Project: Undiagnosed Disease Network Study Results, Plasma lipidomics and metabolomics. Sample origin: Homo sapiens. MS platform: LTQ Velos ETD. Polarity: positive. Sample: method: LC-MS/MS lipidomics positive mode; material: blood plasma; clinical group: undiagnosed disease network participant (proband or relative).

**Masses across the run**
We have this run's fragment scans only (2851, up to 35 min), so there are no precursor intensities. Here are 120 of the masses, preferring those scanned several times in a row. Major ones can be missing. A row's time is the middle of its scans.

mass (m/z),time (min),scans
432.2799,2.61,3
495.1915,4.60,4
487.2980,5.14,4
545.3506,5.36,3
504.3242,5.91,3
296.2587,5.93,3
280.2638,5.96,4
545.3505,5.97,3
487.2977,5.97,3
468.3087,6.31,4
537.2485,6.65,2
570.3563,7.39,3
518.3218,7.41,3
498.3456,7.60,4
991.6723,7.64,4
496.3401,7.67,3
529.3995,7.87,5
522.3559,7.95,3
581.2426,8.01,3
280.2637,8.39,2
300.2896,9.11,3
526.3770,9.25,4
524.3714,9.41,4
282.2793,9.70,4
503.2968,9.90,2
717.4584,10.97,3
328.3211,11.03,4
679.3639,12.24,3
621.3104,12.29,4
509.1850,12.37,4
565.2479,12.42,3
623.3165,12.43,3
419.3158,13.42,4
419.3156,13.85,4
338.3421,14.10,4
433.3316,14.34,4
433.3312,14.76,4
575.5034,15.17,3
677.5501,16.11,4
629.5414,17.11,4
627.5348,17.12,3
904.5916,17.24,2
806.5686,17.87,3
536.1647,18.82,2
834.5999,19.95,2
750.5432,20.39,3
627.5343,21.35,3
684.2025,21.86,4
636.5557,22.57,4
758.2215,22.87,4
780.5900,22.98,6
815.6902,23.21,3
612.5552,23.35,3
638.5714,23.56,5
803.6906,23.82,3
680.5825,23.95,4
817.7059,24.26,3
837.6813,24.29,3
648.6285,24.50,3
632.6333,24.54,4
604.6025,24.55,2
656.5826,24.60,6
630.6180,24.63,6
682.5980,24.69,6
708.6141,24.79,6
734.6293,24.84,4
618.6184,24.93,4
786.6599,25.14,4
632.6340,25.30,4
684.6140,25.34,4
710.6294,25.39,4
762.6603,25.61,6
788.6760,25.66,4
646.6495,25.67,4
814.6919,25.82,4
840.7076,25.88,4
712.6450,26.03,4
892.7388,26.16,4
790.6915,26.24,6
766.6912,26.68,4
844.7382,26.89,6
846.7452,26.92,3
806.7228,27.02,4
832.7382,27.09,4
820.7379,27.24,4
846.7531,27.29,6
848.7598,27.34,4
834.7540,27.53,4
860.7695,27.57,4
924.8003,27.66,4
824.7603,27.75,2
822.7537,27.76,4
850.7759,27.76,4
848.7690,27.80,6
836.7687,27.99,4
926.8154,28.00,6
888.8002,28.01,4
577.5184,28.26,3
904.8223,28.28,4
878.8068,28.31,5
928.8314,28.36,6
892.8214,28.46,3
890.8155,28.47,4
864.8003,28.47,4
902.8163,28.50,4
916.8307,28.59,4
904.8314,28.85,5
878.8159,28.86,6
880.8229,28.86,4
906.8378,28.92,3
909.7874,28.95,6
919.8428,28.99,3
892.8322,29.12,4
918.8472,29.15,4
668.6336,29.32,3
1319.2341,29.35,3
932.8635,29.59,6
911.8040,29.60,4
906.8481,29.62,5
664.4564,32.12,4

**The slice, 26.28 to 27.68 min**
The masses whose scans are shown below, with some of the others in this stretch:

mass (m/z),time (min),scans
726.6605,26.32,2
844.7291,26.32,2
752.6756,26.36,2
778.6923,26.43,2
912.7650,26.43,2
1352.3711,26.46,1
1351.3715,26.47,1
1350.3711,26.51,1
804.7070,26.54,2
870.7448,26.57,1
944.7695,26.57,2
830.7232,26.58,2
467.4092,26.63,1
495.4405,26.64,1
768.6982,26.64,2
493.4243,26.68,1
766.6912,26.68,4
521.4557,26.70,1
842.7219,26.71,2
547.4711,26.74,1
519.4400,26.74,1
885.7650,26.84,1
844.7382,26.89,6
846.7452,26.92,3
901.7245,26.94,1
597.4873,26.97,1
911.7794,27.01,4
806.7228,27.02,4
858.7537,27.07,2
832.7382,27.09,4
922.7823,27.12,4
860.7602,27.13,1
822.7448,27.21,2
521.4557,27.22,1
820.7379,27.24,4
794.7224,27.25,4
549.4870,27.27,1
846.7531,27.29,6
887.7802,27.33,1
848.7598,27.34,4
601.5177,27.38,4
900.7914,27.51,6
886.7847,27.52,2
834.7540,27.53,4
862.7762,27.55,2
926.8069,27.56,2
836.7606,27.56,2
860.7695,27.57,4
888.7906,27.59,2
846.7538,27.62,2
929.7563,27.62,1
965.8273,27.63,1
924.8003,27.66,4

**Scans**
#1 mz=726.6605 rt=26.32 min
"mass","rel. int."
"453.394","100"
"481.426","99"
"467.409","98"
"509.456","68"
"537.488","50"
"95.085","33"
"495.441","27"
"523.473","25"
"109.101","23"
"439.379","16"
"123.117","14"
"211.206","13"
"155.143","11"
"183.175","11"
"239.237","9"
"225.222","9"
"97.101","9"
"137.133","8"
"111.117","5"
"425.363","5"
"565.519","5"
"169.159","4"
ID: [M+NH4]+ of TG 41:0, C44H84O6 (rule-based lipid annotation).
Fragment ions:
95.085: C7H11+
97.101: C7H13+
109.101: C8H13+
111.117: C8H15+
123.117: C9H15+
137.133: C10H17+
155.143: C10H19O+
169.159: C11H21O+
183.175: C12H23O+
211.206: C14H27O+
225.222: C15H29O+
239.237: C16H31O+
425.363: C26H49O4+
439.379: C27H51O4+
453.394: C28H53O4+
467.409: C29H55O4+
481.426: C30H57O4+
495.441: C31H59O4+
509.456: C32H61O4+
523.473: C33H63O4+
537.488: C34H65O4+
565.519: C36H69O4+

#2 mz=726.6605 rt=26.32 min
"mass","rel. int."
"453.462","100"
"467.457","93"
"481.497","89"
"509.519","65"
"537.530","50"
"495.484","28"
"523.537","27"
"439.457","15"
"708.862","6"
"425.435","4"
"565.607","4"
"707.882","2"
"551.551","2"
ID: The ion is C44H88NO6+. This scan alone may not settle the call.

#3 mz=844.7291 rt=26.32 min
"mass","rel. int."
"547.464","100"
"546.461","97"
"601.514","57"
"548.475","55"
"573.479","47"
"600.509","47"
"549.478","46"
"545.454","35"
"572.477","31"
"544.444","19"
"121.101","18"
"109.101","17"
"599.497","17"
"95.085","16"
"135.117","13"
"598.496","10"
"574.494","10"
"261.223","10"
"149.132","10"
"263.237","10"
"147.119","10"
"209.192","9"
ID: The ion is C53H96NO6+. The selected precursor is its M+2 isotope peak.

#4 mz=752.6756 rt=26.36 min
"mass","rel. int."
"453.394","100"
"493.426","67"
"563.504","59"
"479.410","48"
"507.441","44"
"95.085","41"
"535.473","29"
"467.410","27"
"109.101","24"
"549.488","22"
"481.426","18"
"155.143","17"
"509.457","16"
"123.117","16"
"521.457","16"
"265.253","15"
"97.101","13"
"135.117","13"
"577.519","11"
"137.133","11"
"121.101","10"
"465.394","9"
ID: triacylglycerol; TG 43:1; C46H86O6; [M+NH4]+. Sum composition; the individual chains are not resolved.
Fragment ions:
95.085: C7H11+
97.101: C7H13+
109.101: C8H13+
121.101: C9H13+
123.117: C9H15+
135.117: C10H15+
137.133: C10H17+
155.143: C10H19O+
265.253: C18H33O+
453.394: C28H53O4+
465.394: C29H53O4+
467.410: C29H55O4+
479.410: C30H55O4+
481.426: C30H57O4+
493.426: C31H57O4+
507.441: C32H59O4+
509.457: C32H61O4+
521.457: C33H61O4+
535.473: C34H63O4+
549.488: C35H65O4+
563.504: C36H67O4+
577.519: C37H69O4+

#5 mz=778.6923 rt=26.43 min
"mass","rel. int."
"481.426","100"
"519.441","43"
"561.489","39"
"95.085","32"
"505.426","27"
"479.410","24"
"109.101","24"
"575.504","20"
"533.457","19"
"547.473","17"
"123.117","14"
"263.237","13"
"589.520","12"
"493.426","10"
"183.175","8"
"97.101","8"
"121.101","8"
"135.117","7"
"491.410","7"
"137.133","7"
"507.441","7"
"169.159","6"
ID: triacylglycerol; TG 45:2; C48H88O6; [M+NH4]+.
Fragment ions:
95.085: C7H11+
97.101: C7H13+
109.101: C8H13+
121.101: C9H13+
123.117: C9H15+
135.117: C10H15+
137.133: C10H17+
169.159: C11H21O+
183.175: C12H23O+
263.237: C18H31O+
479.410: C30H55O4+
481.426: C30H57O4+
491.410: C31H55O4+
493.426: C31H57O4+
505.426: C32H57O4+
507.441: C32H59O4+
519.441: C33H59O4+
533.457: C34H61O4+
547.473: C35H63O4+
561.489: C36H65O4+
575.504: C37H67O4+
589.520: C38H69O4+

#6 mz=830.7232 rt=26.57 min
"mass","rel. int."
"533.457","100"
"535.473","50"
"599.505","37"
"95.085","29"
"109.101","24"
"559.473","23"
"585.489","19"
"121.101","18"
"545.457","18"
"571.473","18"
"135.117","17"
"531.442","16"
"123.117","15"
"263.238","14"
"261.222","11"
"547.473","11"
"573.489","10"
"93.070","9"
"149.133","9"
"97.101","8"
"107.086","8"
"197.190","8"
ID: [M+NH4]+ of TG 49:4, C52H92O6 (rule-based lipid annotation).
Fragment ions:
93.070: C7H9+
95.085: C7H11+
97.101: C7H13+
107.086: C8H11+
109.101: C8H13+
121.101: C9H13+
123.117: C9H15+
135.117: C10H15+
149.133: C11H17+
197.190: C13H25O+
261.222: C18H29O+
263.238: C18H31O+
531.442: C34H59O4+
533.457: C34H61O4+
535.473: C34H63O4+
545.457: C35H61O4+
547.473: C35H63O4+
559.473: C36H63O4+
571.473: C37H63O4+
573.489: C37H65O4+
585.489: C38H65O4+
599.505: C39H67O4+

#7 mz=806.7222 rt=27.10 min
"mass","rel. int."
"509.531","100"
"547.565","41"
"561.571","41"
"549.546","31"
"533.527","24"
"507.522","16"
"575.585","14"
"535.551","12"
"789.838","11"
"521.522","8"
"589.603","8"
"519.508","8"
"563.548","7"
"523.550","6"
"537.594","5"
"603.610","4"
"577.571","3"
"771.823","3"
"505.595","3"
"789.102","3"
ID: Tentative composition C50H96NO6+.

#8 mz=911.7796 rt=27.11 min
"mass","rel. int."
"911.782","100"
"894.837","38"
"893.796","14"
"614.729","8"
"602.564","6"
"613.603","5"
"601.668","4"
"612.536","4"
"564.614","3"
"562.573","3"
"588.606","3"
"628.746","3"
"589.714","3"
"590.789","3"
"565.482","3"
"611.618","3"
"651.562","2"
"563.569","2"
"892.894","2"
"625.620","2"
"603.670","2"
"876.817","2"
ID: Tentative composition C57H103N2O6+. This ion alone may not settle the call.

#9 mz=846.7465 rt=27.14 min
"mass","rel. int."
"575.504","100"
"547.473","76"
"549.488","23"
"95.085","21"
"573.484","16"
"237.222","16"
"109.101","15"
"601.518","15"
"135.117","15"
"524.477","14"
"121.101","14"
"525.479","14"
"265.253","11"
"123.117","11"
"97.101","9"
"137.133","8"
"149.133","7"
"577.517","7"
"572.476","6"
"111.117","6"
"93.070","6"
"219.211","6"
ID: Tentative composition C53H98NO6+.

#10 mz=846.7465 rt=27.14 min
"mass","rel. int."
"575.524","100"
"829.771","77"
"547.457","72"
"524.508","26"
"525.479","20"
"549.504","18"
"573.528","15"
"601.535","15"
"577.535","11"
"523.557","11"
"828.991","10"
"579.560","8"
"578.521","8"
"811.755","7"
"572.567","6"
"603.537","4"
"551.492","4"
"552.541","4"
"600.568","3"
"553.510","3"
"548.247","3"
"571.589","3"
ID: Tentative composition C53H98NO6+. The selected precursor is its M+2 isotope peak.

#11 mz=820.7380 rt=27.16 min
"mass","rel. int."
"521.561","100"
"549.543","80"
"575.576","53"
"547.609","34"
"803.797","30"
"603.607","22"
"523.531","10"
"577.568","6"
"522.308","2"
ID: Tentative composition C51H98NO6+. This scan alone may not settle the call.

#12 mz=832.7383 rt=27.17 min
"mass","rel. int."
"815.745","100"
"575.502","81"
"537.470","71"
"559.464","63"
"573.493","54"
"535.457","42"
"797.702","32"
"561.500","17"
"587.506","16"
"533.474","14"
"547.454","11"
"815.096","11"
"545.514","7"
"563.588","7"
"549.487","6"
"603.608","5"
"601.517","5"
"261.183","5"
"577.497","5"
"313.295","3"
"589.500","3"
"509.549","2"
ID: The ion is C52H98NO6+.

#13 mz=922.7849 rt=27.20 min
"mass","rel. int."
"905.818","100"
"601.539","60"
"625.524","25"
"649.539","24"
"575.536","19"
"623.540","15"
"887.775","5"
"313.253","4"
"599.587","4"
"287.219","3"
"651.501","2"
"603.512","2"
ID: Tentative composition C59H104NO6+. This scan alone may not settle the call.

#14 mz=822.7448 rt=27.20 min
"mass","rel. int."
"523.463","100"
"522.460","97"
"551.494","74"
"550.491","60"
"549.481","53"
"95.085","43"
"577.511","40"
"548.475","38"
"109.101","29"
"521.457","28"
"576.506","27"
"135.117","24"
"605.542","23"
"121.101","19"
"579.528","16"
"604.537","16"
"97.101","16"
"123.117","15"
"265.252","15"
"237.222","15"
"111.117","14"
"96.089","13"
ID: The ion is C51H98NO6+. The selected precursor is its M+2 isotope peak.

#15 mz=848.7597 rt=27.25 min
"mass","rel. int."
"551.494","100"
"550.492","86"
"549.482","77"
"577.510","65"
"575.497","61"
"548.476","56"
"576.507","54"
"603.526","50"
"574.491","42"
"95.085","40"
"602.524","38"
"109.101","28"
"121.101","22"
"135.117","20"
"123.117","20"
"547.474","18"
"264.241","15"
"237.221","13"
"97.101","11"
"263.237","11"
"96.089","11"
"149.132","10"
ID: The ion is C53H100NO6+. The selected precursor is its M+2 isotope peak.

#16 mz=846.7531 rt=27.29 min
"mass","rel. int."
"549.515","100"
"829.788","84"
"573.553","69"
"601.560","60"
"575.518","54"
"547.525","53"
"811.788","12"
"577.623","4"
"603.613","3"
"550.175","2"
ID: The ion is C53H100NO6+. This scan alone may not settle the call.

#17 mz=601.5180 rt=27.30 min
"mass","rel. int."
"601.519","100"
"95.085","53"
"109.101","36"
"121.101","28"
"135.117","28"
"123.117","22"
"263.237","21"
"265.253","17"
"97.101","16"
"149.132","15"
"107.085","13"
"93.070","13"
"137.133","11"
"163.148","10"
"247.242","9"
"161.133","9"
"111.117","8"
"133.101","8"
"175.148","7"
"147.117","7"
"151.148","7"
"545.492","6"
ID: Tentative composition C39H69O4+.
Fragment ions:
93.070: C7H9+
95.085: C7H11+
97.101: C7H13+
107.085: C8H11+
109.101: C8H13+
111.117: C8H15+
121.101: C9H13+
123.117: C9H15+
133.101: C10H13+
135.117: C10H15+
137.133: C10H17+
147.117: C11H15+
149.132: C11H17+
151.148: C11H19+
161.133: C12H17+
163.148: C12H19+
175.148: C13H19+
247.242: C18H31+
263.237: C18H31O+
265.253: C18H33O+
545.492: C36H65O3+ (loss of C3H4O)
601.519: C39H69O4+ (precursor)

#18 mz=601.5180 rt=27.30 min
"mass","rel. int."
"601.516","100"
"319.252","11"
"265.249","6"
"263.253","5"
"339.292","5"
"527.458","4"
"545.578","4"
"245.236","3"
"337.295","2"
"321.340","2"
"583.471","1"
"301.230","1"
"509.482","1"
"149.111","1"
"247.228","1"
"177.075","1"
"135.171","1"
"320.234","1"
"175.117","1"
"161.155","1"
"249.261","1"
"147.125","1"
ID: Tentative composition C39H69O4+. This scan alone may not settle the call.

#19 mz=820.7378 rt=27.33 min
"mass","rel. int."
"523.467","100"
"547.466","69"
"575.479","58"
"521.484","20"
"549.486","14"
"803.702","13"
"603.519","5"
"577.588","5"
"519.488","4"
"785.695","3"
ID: The ion is C51H98NO6+.

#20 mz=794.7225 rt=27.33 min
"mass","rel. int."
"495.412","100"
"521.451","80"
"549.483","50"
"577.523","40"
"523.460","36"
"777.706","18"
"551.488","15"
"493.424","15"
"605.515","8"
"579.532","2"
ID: The ion is C49H96NO6+. Much of the strong signal is not assigned to this ion.

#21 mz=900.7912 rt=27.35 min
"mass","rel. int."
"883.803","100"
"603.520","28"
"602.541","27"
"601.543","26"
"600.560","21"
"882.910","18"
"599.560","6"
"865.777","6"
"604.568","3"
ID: Tentative composition C57H104NO6+. The selected precursor is its M+2 isotope peak.

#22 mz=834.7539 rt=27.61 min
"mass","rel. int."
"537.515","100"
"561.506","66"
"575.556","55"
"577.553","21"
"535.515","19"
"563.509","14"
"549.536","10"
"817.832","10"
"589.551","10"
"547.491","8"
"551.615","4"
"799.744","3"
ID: Tentative composition C52H100NO6+.

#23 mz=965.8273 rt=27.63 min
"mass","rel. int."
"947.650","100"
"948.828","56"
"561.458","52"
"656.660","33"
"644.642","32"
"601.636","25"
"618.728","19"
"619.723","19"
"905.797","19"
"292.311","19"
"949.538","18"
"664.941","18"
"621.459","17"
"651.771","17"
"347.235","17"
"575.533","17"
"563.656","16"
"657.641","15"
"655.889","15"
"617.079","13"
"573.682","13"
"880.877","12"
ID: Tentative composition C61H109N2O6+. This ion alone may not settle the call.

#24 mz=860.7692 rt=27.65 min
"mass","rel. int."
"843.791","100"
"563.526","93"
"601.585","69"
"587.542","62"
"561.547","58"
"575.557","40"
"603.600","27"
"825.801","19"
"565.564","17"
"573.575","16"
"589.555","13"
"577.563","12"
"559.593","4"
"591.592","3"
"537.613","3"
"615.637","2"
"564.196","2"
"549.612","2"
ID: Tentative composition C54H102NO6+.

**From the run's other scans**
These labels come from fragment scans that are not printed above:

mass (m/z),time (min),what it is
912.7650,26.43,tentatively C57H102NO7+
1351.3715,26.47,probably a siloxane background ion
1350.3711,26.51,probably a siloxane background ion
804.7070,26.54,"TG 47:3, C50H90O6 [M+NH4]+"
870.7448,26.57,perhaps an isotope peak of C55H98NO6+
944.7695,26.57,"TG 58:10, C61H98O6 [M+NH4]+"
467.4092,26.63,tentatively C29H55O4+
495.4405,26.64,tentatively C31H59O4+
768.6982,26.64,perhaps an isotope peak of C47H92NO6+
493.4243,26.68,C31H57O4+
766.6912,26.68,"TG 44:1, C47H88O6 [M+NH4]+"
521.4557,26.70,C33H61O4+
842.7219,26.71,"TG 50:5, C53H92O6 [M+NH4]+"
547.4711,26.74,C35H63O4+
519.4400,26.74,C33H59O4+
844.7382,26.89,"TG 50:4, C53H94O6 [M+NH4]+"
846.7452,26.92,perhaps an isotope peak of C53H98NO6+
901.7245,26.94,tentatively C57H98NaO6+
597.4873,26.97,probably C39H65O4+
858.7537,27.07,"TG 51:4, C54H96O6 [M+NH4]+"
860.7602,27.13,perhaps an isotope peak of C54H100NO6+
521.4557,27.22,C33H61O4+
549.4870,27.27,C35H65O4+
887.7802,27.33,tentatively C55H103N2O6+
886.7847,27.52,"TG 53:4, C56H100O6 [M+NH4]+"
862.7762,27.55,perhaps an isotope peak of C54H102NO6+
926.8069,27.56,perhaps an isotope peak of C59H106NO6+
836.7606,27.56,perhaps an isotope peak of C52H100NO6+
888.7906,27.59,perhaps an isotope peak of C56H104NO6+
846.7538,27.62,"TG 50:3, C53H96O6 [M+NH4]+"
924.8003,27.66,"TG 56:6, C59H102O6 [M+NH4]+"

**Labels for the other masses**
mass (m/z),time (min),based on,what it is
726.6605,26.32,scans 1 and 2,"TG 41:0, C44H84O6 [M+NH4]+"
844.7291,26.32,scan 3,perhaps an isotope peak of C53H96NO6+
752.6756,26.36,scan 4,"TG 43:1, C46H86O6 [M+NH4]+"
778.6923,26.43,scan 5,"TG 45:2, C48H88O6 [M+NH4]+"
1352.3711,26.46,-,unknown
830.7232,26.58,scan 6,"TG 49:4, C52H92O6 [M+NH4]+"
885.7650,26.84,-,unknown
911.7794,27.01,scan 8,tentatively C57H103N2O6+
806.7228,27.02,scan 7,tentatively C50H96NO6+
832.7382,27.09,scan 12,probably C52H98NO6+
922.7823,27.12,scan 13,tentatively C59H104NO6+
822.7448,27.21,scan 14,perhaps an isotope peak of C51H98NO6+
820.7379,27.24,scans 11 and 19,tentatively C51H98NO6+
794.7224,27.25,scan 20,probably C49H96NO6+ (the spectrum may be mixed)
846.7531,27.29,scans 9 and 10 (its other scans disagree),perhaps an isotope peak of C53H98NO6+
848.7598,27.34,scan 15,perhaps an isotope peak of C53H100NO6+
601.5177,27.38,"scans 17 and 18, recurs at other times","tentatively C39H69O4+ (perhaps background, or a peak's tail)"
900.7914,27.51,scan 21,perhaps an isotope peak of C57H104NO6+
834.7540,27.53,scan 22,tentatively C52H100NO6+
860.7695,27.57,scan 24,tentatively C54H102NO6+
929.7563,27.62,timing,probably [M+Na]+ of the molecule that gives 924.8003 (TG 56:6)
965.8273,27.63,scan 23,tentatively C61H109N2O6+

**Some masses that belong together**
- At 27.66 min, 2 masses probably come from one molecule, TG 56:6 (C59H102O6): 924.8003 [M+NH4]+ and 929.7563 [M+Na]+.